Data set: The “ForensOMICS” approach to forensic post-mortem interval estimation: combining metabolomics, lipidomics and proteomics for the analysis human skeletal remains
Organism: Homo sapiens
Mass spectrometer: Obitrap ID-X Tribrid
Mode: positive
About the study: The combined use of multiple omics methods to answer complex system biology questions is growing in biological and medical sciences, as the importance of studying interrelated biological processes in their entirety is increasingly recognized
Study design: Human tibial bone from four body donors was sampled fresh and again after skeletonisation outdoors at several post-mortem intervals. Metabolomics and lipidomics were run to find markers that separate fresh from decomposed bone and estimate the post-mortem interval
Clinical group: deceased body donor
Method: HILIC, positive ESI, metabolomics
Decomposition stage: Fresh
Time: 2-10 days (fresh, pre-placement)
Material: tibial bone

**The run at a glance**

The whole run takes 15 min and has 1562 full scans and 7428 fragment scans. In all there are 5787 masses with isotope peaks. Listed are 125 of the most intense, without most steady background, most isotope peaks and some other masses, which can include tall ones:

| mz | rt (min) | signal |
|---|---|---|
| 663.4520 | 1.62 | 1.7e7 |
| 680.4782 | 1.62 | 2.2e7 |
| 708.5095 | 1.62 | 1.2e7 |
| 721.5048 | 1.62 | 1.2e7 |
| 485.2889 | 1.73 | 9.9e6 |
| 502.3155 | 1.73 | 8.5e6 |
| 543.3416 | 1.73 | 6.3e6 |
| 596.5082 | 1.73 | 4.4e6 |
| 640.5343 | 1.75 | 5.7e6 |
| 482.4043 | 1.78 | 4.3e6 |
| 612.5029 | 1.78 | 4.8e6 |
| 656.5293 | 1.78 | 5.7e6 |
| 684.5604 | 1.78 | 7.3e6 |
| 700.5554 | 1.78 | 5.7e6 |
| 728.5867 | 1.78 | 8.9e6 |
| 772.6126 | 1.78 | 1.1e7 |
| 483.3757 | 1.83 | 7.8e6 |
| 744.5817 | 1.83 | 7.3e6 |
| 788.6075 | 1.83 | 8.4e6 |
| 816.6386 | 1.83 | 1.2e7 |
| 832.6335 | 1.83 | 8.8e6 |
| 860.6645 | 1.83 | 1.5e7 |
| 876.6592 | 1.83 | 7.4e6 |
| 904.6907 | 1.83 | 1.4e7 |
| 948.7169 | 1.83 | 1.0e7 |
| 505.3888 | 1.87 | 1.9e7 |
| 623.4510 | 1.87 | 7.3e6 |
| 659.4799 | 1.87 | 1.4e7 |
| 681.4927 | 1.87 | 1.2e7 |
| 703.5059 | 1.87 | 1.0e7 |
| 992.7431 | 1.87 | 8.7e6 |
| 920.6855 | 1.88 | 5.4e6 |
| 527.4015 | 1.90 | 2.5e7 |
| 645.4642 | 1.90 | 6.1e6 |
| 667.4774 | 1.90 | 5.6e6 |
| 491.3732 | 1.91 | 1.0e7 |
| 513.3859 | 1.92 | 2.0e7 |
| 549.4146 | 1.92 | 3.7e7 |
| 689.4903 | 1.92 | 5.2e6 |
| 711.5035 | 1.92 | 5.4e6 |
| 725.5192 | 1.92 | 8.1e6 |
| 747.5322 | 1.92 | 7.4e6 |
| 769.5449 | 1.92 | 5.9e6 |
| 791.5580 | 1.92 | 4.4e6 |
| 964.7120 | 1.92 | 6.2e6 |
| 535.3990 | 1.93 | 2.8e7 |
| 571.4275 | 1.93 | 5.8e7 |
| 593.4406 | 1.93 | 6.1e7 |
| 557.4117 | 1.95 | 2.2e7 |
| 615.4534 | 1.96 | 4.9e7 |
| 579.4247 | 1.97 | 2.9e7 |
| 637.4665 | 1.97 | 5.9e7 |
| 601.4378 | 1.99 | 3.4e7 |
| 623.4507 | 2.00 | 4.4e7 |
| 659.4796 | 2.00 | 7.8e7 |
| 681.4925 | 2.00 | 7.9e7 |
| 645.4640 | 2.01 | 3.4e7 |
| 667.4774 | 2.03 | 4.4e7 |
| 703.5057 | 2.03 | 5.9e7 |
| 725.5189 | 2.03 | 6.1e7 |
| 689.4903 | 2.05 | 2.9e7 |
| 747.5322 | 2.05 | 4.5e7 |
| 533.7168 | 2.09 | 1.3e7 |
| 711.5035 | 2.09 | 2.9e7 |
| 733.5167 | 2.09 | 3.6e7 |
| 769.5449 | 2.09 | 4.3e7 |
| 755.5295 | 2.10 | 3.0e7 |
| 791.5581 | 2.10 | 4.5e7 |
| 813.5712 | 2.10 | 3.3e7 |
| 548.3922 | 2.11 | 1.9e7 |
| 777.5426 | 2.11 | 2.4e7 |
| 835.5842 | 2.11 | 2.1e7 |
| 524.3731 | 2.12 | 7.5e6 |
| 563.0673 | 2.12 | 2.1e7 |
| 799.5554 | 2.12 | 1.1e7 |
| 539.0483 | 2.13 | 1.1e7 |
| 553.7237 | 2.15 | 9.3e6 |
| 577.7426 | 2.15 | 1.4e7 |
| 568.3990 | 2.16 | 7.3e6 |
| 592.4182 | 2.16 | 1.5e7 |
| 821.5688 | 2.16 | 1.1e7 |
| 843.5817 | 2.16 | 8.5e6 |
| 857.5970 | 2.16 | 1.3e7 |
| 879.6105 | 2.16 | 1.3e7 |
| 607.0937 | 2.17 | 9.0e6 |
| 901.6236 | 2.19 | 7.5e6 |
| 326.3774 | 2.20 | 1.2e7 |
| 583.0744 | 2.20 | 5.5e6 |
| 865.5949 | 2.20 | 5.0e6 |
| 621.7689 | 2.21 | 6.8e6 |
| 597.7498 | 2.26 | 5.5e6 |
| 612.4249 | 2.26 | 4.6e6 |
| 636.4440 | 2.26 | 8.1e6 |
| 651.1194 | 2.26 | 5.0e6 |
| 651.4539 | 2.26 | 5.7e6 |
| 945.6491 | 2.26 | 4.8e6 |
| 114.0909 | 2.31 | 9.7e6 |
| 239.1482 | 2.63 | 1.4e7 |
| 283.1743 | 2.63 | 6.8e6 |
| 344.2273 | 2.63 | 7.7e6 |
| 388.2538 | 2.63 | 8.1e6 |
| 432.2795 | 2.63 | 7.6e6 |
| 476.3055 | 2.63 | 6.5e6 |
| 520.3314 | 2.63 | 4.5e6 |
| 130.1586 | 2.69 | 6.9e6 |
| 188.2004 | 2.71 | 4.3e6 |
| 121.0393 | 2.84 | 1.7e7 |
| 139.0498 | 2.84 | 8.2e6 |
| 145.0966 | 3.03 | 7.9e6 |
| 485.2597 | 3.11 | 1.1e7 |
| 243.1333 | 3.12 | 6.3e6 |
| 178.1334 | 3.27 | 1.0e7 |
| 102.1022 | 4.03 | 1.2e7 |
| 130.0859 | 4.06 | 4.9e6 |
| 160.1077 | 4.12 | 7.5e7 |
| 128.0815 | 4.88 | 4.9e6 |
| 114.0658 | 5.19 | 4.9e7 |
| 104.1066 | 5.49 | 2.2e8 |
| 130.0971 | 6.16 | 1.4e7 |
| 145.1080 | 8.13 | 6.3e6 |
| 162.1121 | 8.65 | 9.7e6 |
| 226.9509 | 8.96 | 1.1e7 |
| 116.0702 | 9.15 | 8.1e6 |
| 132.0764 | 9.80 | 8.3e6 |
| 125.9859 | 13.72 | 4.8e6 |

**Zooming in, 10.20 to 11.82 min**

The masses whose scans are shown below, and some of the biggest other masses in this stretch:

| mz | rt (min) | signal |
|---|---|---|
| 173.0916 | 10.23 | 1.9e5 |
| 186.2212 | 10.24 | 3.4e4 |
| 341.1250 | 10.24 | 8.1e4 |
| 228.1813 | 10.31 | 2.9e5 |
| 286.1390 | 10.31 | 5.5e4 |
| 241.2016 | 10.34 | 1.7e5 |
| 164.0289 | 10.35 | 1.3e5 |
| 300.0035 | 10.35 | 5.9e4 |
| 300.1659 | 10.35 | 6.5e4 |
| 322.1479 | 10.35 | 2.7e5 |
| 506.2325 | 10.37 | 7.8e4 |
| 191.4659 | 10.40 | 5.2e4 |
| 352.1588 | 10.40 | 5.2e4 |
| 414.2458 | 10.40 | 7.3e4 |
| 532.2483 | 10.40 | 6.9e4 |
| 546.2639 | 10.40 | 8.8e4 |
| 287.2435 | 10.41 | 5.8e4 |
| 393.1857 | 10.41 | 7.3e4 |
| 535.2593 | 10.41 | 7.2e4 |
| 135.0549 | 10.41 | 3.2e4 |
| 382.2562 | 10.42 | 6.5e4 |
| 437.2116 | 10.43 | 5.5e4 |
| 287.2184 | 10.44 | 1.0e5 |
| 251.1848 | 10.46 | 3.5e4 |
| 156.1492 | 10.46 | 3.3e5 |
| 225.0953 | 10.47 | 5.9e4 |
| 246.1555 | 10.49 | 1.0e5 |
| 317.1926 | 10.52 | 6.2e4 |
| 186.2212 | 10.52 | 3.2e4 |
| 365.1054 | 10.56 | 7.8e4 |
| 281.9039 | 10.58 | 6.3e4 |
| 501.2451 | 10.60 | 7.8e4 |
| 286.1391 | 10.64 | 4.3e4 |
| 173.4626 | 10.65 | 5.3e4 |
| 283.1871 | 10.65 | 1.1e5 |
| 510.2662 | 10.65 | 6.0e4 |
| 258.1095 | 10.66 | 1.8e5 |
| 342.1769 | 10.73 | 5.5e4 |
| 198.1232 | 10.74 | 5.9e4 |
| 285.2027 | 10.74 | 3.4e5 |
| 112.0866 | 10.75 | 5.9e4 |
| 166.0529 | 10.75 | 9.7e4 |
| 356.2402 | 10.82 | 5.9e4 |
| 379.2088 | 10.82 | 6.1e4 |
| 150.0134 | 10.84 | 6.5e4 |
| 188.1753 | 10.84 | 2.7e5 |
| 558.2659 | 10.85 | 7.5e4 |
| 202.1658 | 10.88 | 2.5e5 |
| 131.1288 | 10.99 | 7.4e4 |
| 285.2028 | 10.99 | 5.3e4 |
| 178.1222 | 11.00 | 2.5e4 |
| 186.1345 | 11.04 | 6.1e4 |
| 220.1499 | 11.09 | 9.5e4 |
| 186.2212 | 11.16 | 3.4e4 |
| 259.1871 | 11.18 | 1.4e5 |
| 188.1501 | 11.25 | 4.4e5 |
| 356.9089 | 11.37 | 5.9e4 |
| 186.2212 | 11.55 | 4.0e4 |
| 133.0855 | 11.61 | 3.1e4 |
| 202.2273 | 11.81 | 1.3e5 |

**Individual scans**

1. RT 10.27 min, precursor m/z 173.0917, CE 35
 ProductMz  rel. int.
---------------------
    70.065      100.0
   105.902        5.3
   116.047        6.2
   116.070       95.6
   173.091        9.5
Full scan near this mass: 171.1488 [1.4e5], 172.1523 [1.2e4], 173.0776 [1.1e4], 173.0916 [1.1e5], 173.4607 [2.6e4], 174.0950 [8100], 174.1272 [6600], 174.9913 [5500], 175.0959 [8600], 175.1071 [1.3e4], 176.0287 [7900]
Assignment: Composition C7H13N2O3+; not identified further. Possibly formed in the source. (p = 1.00).
Assigned peaks: 70.065 C4H8N+ (C3H5NO3 lost); 116.070 C5H10NO2+ (C2H3NO lost); 173.091 C7H13N2O3+ precursor

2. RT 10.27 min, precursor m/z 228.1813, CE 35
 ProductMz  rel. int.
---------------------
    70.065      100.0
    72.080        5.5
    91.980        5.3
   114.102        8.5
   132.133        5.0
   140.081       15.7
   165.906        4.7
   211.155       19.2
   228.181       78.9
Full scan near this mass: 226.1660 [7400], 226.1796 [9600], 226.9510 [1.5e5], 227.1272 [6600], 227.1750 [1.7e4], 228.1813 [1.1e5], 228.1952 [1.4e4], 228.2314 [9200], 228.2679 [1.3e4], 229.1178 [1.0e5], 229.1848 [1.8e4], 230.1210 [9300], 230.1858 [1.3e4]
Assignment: Ion C10H22N5O+, likely [M+H]+ of C10H21N5O; structure open. (p = 0.98).
Assigned peaks: 70.065 C4H8N+ (C6H14N4O lost); 72.080 C4H10N+ (C6H12N4O lost); 114.102 C5H12N3+ (C5H10N2O lost); 140.081 C6H10N3O+ (C4H12N2 lost); 211.155 C10H19N4O+ (NH3 lost); 228.181 C10H22N5O+ precursor
Possible structures for C10H21N5O [M+H]+ (probability): 16% N=C(N)NCCCCNC(=O)C1CCCN1 (in silico); 84% something else

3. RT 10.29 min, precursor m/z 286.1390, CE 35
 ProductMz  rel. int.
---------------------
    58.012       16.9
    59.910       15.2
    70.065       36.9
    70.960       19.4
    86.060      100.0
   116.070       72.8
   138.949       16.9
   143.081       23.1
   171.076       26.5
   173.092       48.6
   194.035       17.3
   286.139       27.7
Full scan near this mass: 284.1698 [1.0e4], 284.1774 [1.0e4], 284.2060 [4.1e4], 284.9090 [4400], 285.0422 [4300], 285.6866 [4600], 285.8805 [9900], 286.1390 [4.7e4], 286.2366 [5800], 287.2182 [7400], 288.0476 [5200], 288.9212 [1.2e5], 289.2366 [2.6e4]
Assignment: Ion C12H20N3O5+, likely [M+H]+ of C12H19N3O5; structure open. (p = 0.97). Class: Carboxylic acids and derivatives.
Assigned peaks: 70.065 C4H8N+; 86.060 C4H8NO+; 116.070 C5H10NO2+ (C7H10N2O3 lost); 143.081 C6H11N2O2+ (C6H9NO3 lost); 171.076 C7H11N2O3+ (C5H9NO2 lost); 173.092 C7H13N2O3+ (C5H7NO2 lost); 286.139 C12H20N3O5+ precursor
Possible structures for C12H19N3O5 [M+H]+ (probability): 22% O=C(NCC(=O)N1CCCC1C(=O)O)C1CC(O)CN1 (in silico); 78% something else

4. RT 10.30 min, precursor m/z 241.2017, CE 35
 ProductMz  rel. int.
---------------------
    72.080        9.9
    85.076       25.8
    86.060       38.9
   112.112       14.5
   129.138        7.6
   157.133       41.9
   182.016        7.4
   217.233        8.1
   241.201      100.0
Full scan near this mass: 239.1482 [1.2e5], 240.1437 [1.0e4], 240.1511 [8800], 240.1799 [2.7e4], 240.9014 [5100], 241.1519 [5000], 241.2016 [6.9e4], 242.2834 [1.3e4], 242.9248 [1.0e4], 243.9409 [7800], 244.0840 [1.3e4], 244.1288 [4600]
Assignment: Ion C12H25N4O+, likely [M+H]+ of C12H24N4O; structure open. (p = 0.95). Class: Carboxylic acids and derivatives.
Assigned peaks: 72.080 C4H10N+ (C8H15N3O lost); 85.076 C4H9N2+ (C8H16N2O lost); 86.060 C4H8NO+ (C8H17N3 lost); 112.112 C7H14N+ (C5H11N3O lost); 129.138 C7H17N2+ (C5H8N2O lost); 157.133 C8H17N2O+ (C4H8N2 lost); 241.201 C12H25N4O+ precursor

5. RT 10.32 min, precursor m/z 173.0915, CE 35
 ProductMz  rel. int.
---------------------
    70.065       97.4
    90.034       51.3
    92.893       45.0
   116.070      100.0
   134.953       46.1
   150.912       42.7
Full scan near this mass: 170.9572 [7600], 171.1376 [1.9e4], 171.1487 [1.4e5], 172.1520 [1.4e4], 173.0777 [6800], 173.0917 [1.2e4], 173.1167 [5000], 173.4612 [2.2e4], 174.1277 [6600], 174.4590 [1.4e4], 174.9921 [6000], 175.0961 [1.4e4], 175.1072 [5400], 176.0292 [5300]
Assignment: Composition C7H13N2O3+; not identified further. (p = 1.00). Class: Carboxylic acids and derivatives. Possibly formed in the source.
Assigned peaks: 70.065 C4H8N+ (C3H5NO3 lost); 90.034 C6H4N+; 116.070 C5H10NO2+ (C2H3NO lost)

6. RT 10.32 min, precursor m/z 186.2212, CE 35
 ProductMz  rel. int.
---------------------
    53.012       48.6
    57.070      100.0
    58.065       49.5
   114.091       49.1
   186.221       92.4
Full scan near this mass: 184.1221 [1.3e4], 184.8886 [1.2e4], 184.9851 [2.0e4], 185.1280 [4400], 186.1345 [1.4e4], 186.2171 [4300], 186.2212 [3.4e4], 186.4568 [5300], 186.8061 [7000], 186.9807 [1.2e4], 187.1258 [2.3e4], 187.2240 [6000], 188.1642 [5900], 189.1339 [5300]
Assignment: Composition C12H28N+; not identified further. (p = 1.00). Class: Organonitrogen compounds.
Assigned peaks: 57.070 C4H9+ (C8H19N lost); 58.065 C3H8N+ (C9H20 lost); 186.221 C12H28N+ precursor

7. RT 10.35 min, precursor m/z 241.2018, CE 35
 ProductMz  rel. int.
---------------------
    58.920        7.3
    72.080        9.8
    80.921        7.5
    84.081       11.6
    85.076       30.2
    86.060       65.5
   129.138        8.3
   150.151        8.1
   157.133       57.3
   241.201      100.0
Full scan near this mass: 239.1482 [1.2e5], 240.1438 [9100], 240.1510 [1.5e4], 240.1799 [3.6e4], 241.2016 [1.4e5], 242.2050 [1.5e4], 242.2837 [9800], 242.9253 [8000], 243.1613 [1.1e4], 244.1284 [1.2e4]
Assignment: Ion C12H25N4O+, likely [M+H]+ of C12H24N4O; structure open. (p = 0.93). Class: Carboxylic acids and derivatives.
Assigned peaks: 72.080 C4H10N+ (C8H15N3O lost); 84.081 C5H10N+ (C7H15N3O lost); 85.076 C4H9N2+ (C8H16N2O lost); 86.060 C4H8NO+ (C8H17N3 lost); 129.138 C7H17N2+ (C5H8N2O lost); 157.133 C8H17N2O+ (C4H8N2 lost); 241.201 C12H25N4O+ precursor

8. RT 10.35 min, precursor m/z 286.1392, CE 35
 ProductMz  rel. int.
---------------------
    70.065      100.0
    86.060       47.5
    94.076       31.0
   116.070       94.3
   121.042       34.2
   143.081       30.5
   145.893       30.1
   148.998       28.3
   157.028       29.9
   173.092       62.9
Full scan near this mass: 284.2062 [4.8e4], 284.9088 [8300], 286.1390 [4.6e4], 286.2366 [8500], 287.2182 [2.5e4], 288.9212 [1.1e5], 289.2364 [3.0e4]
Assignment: Ion C12H20N3O5+, likely [M+H]+ of C12H19N3O5; structure open. (p = 0.94). Class: Carboxylic acids and derivatives.
Assigned peaks: 70.065 C4H8N+; 86.060 C4H8NO+; 116.070 C5H10NO2+ (C7H10N2O3 lost); 143.081 C6H11N2O2+ (C6H9NO3 lost); 173.092 C7H13N2O3+ (C5H7NO2 lost)
Possible structures for C12H19N3O5 [M+H]+ (probability): 22% O=C(NCC(=O)N1CCCC1C(=O)O)C1CC(O)CN1 (in silico); 78% something else

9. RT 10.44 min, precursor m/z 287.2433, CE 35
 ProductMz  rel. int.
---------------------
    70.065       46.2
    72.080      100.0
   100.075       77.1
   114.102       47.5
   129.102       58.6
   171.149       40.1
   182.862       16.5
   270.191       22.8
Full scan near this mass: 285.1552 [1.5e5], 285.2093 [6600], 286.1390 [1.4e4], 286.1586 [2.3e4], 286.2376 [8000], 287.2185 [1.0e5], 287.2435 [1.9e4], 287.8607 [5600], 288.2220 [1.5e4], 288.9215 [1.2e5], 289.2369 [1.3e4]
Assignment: Ion C14H31N4O2+, likely [M+H]+ of C14H30N4O2; structure open. (p = 0.93).
Assigned peaks: 70.065 C4H8N+; 72.080 C4H10N+; 100.075 C5H10NO+ (C9H21N3O lost); 114.102 C5H12N3+ (C9H19NO2 lost); 129.102 C6H13N2O+ (C8H18N2O lost); 171.149 C9H19N2O+ (C5H12N2O lost)
Possible structures for C14H30N4O2 [M+H]+ (probability): 41% N1,N12-Diacetylspermine, CC(=O)NCCCNCCCCNCCCNC(C)=O; 4% CC(=O)N(CCCN)CCCCN(CCCN)C(C)=O; 55% something else

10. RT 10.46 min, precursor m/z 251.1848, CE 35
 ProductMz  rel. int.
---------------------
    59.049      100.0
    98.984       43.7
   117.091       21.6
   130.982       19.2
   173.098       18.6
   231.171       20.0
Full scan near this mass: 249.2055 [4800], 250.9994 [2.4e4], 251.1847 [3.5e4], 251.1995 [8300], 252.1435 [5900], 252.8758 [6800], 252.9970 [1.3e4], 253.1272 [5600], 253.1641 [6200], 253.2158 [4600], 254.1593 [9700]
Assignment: Ion C12H27O5+, likely [M+H]+ of C12H26O5; structure open. (p = 0.92). Class: Organooxygen compounds.
Assigned peaks: 59.049 C3H7O+ (C9H20O4 lost); 117.091 C6H13O2+ (C6H14O3 lost)
Possible structures for C12H26O5 [M+H]+ (probability): 46% Tetrapropylene glycol, CC(O)COC(C)COC(C)COC(C)CO; 10% 3-[3-[3-(3-hydroxypropoxy)propoxy]propoxy]propan-1-ol, OCCCOCCCOCCCOCCCO; 6% CC(O)COCC(C)OC(C)COCC(C)O; 6% CC(O)COC(C)COCC(C)OCC(C)O; 6% 1-[2-[2-(2-hydroxypropoxy)propoxy]propoxy]propan-2-ol, CC(O)COCC(C)OCC(C)OCC(C)O; 26% something else

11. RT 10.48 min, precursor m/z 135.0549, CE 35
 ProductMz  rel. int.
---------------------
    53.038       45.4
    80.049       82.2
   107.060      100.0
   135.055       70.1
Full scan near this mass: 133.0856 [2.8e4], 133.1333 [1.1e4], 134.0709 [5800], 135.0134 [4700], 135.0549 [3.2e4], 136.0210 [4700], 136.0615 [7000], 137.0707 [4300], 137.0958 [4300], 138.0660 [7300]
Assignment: Composition C7H7N2O+; not identified further. (p = 1.00).
Assigned peaks: 53.038 C4H5+ (C3H2N2O lost); 80.049 C5H6N+ (C2HNO lost); 107.060 C6H7N2+ (CO lost); 135.055 C7H7N2O+ precursor

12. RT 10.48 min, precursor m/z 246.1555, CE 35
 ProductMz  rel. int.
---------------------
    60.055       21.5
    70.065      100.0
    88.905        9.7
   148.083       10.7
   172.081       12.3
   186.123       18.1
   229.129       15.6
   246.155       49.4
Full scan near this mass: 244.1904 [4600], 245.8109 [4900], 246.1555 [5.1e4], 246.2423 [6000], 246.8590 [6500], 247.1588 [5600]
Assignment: Ion C9H20N5O3+, likely [M+H]+ of C9H19N5O3; structure open. (p = 0.96). Class: Carboxylic acids and derivatives.
Assigned peaks: 70.065 C4H8N+ (C5H12N4O3 lost); 172.081 C5H10N5O2+ (C4H10O lost); 186.123 C8H16N3O2+ (CH4N2O lost); 229.129 C9H17N4O3+ (NH3 lost); 246.155 C9H20N5O3+ precursor
Possible structures for C9H19N5O3 [M+H]+ (probability): 10% Arginylalanine, CC(NC(=O)C(N)CCCNC(=N)N)C(=O)O; 90% something else

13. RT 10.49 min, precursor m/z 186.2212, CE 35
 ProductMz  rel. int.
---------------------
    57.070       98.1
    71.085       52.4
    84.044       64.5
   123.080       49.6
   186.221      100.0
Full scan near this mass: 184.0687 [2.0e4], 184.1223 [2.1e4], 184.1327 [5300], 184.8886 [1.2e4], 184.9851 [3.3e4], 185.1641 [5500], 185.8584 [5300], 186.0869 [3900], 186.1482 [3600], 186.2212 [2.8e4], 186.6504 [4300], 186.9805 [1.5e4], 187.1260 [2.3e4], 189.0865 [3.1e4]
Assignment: Composition C12H28N+; not identified further. (p = 1.00).
Assigned peaks: 57.070 C4H9+ (C8H19N lost); 71.085 C5H11+ (C7H17N lost); 186.221 C12H28N+ precursor

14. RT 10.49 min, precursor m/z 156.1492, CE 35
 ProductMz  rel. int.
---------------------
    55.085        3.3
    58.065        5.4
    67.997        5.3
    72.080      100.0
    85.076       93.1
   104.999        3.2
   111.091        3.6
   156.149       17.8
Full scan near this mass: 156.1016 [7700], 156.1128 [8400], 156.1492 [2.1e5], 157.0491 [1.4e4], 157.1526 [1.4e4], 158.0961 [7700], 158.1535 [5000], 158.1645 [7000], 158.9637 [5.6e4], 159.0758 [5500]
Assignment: Ion C8H18N3+, likely [M+H]+ of C8H17N3; structure open. (p = 0.92).
Assigned peaks: 58.065 C3H8N+ (C5H10N2 lost); 72.080 C4H10N+ (C4H8N2 lost); 85.076 C4H9N2+ (C4H9N lost); 156.149 C8H18N3+ precursor

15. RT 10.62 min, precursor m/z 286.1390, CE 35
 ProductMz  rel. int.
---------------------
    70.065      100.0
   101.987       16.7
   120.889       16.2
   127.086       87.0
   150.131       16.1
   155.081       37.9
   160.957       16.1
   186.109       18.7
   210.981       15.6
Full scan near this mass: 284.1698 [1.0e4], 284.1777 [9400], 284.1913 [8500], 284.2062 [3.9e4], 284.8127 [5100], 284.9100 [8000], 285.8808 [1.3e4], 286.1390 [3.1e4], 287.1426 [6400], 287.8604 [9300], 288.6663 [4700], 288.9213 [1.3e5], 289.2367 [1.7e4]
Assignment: Composition C12H20N3O5+; not identified further. (p = 0.97). Class: Carboxylic acids and derivatives.
Assigned peaks: 70.065 C4H8N+; 127.086 C6H11N2O+ (C6H9NO4 lost); 155.081 C7H11N2O2+ (C5H9NO3 lost)
Possible structures for C12H19N3O5 [M+H]+ (probability): 22% Glycyl-prolyl-hydroxyproline, NCC(=O)N1CCCC1C(=O)N1CC(O)CC1C(=O)O; 12% Gly-Pro-Hyp, NCC(=O)N1CCCC1C(=O)N1CCC(O)C1C(=O)O; 66% something else

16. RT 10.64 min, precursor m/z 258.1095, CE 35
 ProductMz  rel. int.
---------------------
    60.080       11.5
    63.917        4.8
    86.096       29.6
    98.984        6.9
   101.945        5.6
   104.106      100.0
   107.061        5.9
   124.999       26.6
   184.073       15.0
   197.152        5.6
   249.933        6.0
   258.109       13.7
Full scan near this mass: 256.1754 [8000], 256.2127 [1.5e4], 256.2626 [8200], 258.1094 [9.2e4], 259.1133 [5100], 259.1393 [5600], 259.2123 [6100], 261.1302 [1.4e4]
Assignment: [M+H]+, C8H20NO6P, [O-]P(=O)(OCC[N+](C)(C)C)OCC(O)CO, Glycero-3-phosphocholine [level 2]. (Lipids and lipid-like molecules / Glycerophospholipids).
Assigned peaks: 60.080 C3H10N+ (C5H11O6P lost); 86.096 C5H12N+ (C3H9O6P lost); 98.984 H4O4P+ (C8H17NO2 lost); 104.106 C5H14NO+ (C3H7O5P lost); 124.999 C2H6O4P+ (C6H15NO2 lost); 184.073 C5H15NO4P+ (C3H6O2 lost); 258.109 C8H21NO6P+ precursor

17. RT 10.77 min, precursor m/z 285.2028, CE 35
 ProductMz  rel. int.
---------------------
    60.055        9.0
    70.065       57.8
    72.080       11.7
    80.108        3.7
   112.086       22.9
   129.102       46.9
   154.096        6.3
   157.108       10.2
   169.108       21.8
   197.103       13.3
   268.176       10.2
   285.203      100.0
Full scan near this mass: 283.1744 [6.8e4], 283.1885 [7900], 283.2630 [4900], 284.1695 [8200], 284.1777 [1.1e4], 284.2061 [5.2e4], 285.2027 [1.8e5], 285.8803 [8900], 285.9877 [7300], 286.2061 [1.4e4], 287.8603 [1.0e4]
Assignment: Ion C12H25N6O2+, likely [M+H]+ of C12H24N6O2; structure open. (p = 1.00). Class: Carboxylic acids and derivatives.
Assigned peaks: 70.065 C4H8N+; 72.080 C4H10N+; 112.086 C5H10N3+ (C7H15N3O2 lost); 129.102 C6H13N2O+ (C6H12N4O lost); 154.096 C7H12N3O+ (C5H13N3O lost); 157.108 C6H13N4O+ (C6H12N2O lost); 169.108 C7H13N4O+ (C5H12N2O lost); 197.103 C8H13N4O2+ (C4H12N2 lost); 268.176 C12H22N5O2+ (NH3 lost); 285.203 C12H25N6O2+ precursor
Possible structures for C12H24N6O2 [M+H]+ (probability): 22% NC(N)=NCCCC(N)C(=O)NCC(=O)N1CCCC1 (in silico); 78% something else

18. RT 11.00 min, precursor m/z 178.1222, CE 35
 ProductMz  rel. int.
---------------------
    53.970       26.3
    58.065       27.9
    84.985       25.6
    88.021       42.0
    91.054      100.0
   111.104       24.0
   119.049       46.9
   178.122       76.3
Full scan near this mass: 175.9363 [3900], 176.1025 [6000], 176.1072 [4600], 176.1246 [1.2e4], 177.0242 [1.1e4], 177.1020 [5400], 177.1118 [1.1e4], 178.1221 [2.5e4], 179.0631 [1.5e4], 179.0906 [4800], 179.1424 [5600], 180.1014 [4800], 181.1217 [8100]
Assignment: Composition C11H16NO+; not identified further. (p = 1.00).
Assigned peaks: 58.065 C3H8N+ (C8H8O lost); 91.054 C7H7+ (C4H9NO lost); 119.049 C8H7O+ (C3H9N lost); 178.122 C11H16NO+ precursor
Possible structures for C11H16NO [M]+ (probability): 31% trimethyl(phenacyl)azanium, C[N+](C)(C)CC(=O)c1ccccc1; 69% something else

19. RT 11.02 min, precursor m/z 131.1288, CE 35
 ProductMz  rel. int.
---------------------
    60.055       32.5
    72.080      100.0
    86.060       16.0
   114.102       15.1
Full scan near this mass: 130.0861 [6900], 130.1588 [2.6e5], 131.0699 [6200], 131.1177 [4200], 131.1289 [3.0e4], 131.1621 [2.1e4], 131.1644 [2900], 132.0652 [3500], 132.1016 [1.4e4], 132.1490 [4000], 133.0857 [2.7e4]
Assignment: Agmatine, N=C(N)NCCCCN; C5H14N4, [M+H]+. No standard was run. (p = 0.94). Class: Organonitrogen compounds.
Assigned peaks: 72.080 C4H10N+ (piece *CCCCN); 114.102 C5H12N3+ (NH3 lost)
Possible structures for C5H14N4 [M+H]+ (probability): 94% Agmatine, N=C(N)NCCCCN; 6% something else

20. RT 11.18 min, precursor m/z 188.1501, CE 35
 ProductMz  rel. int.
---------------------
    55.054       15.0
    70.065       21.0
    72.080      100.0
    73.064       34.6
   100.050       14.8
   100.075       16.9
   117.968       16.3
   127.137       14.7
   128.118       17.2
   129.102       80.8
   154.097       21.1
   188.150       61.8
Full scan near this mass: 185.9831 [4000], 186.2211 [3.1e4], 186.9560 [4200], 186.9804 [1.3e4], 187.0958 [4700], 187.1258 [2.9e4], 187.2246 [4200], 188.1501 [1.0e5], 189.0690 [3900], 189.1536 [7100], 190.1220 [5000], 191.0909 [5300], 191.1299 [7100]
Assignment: Ion C7H18N5O+, likely [M+H]+ of C7H17N5O; structure open. (p = 0.96). Class: Carboxylic acids and derivatives.
Assigned peaks: 55.054 C4H7+ (C3H11N5O lost); 70.065 C4H8N+ (C3H10N4O lost); 72.080 C4H10N+ (C3H8N4O lost); 73.064 C4H9O+ (C3H9N5 lost); 100.050 C3H6N3O+ (C4H12N2 lost); 100.075 C5H10NO+ (C2H8N4 lost); 128.118 C6H14N3+ (CH4N2O lost); 129.102 C6H13N2O+ (CH5N3 lost); 188.150 C7H18N5O+ precursor
Possible structures for C7H17N5O [M+H]+ (probability): 12% N=C(N)NCCCCNC(=O)CN (in silico); 10% N=C(N)NCC(=O)NCCCCN (in silico); 78% something else

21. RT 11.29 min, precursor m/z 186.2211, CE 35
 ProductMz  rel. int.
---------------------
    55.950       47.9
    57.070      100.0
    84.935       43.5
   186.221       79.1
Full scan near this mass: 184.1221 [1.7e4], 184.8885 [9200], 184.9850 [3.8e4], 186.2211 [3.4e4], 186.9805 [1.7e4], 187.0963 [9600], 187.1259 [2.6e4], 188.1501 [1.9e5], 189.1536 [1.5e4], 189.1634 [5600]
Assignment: Composition C12H28N+; not identified further. (p = 0.99). Class: Organonitrogen compounds.
Assigned peaks: 57.070 C4H9+ (C8H19N lost); 186.221 C12H28N+ precursor

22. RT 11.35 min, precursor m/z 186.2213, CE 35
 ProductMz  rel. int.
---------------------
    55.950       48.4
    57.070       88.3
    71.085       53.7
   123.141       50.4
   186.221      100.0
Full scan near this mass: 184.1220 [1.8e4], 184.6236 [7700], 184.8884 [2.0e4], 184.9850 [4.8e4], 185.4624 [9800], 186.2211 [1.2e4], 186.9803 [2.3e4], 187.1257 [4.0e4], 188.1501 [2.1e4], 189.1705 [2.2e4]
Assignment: Composition C12H28N+; not identified further. (p = 1.00). Class: Organonitrogen compounds.
Assigned peaks: 57.070 C4H9+ (C8H19N lost); 71.085 C5H11+ (C7H17N lost); 186.221 C12H28N+ precursor

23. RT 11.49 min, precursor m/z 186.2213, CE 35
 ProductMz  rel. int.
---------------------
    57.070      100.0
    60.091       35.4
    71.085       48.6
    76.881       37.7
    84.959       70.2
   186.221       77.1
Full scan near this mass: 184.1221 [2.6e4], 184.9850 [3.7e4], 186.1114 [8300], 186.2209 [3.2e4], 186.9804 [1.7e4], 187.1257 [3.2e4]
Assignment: Composition C12H28N+; not identified further. (p = 0.99). Class: Organonitrogen compounds.
Assigned peaks: 57.070 C4H9+ (C8H19N lost); 71.085 C5H11+ (C7H17N lost); 186.221 C12H28N+ precursor

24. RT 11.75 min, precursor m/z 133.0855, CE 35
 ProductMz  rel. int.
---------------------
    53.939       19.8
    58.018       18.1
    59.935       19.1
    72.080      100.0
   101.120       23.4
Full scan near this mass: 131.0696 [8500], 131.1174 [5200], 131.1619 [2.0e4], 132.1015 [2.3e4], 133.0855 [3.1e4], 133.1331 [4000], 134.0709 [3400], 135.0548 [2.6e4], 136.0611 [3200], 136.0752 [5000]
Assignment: Composition C6H13O3+; not identified further. Some main peaks are unassigned, so the spectrum may be mixed.

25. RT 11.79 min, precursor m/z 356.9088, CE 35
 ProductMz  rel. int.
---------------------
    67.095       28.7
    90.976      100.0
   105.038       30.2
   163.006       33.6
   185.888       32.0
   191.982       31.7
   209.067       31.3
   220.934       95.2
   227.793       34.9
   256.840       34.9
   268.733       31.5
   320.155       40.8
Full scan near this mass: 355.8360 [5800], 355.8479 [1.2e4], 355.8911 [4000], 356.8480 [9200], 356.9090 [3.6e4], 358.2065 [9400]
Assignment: Reads as inorganic or metal-containing ion. (p = 0.65)

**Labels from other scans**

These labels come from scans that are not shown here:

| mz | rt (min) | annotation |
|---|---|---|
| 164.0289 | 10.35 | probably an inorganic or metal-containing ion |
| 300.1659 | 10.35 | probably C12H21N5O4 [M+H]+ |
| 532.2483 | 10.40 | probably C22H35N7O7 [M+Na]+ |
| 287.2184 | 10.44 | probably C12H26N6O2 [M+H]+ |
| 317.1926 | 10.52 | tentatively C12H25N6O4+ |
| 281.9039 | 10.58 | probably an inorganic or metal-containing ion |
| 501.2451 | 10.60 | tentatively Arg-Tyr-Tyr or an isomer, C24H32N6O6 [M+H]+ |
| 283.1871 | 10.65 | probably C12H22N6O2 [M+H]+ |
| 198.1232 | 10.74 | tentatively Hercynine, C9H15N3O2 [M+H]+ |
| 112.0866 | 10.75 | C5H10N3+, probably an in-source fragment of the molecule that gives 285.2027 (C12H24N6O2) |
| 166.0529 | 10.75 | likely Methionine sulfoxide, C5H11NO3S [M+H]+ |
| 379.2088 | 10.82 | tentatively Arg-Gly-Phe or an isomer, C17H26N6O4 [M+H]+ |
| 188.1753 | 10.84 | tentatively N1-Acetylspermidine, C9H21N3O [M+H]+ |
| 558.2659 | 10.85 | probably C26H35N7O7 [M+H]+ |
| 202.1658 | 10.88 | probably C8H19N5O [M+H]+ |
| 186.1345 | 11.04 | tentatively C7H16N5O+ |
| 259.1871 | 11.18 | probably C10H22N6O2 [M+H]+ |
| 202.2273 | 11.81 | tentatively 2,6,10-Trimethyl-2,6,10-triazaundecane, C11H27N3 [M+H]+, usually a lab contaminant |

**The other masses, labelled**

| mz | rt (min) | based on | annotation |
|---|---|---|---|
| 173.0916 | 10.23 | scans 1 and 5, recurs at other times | C7H13N2O3+ (perhaps background, or a peak's tail) |
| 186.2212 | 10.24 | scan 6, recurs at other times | C12H28N+ (perhaps background, or a peak's tail) |
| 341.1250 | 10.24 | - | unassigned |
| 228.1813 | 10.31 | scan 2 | probably C10H21N5O [M+H]+ |
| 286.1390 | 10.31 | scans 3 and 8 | probably C12H19N3O5 [M+H]+ |
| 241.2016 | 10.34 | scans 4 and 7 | probably C12H24N4O [M+H]+ |
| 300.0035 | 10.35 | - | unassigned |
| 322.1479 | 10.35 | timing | probably [M+Na]+ of the molecule that gives 300.1659 (C12H21N5O4) |
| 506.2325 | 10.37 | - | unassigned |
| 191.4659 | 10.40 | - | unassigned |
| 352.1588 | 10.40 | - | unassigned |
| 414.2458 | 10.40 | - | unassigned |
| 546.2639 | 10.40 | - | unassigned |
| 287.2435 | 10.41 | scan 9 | probably C14H30N4O2 [M+H]+ |
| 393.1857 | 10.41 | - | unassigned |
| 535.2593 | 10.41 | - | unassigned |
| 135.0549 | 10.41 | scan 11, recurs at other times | C7H7N2O+ (perhaps background, or a peak's tail) |
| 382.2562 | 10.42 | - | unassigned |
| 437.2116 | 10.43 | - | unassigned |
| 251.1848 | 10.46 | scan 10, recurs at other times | probably C12H26O5 [M+H]+ (perhaps background, or a peak's tail) |
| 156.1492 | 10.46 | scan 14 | probably C8H17N3 [M+H]+ |
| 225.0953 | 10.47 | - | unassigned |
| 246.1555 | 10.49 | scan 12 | probably C9H19N5O3 [M+H]+ |
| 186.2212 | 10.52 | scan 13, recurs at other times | C12H28N+ (perhaps background, or a peak's tail) |
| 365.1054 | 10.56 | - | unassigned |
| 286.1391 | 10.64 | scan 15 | C12H20N3O5+ |
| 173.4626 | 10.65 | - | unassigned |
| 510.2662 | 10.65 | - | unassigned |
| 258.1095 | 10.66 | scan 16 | putatively Glycero-3-phosphocholine, C8H20NO6P [M+H]+ |
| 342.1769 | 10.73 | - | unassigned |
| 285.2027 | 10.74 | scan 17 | probably C12H24N6O2 [M+H]+ |
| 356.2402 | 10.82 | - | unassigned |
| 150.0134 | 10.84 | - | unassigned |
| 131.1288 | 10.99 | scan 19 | Agmatine, C5H14N4 [M+H]+ |
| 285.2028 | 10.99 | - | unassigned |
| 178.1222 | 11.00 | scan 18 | C11H16NO+ |
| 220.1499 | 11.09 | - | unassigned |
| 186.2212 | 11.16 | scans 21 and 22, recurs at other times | C12H28N+ (perhaps background, or a peak's tail) |
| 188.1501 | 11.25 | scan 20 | probably C7H17N5O [M+H]+ |
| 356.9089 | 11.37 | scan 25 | probably an inorganic or metal-containing ion |
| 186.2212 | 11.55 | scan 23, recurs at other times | C12H28N+ (perhaps background, or a peak's tail) |
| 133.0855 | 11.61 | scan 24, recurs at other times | probably C6H13O3+ (the spectrum may be mixed) (perhaps background, or a peak's tail) |

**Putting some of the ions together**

- At 10.35 min, 2 masses probably come from one molecule, C12H21N5O4: 300.1659 [M+H]+ and 322.1479 [M+Na]+.
- At 10.74 min, 2 masses probably come from one molecule, C12H24N6O2: 285.2027 [M+H]+ and 112.0866 fragment.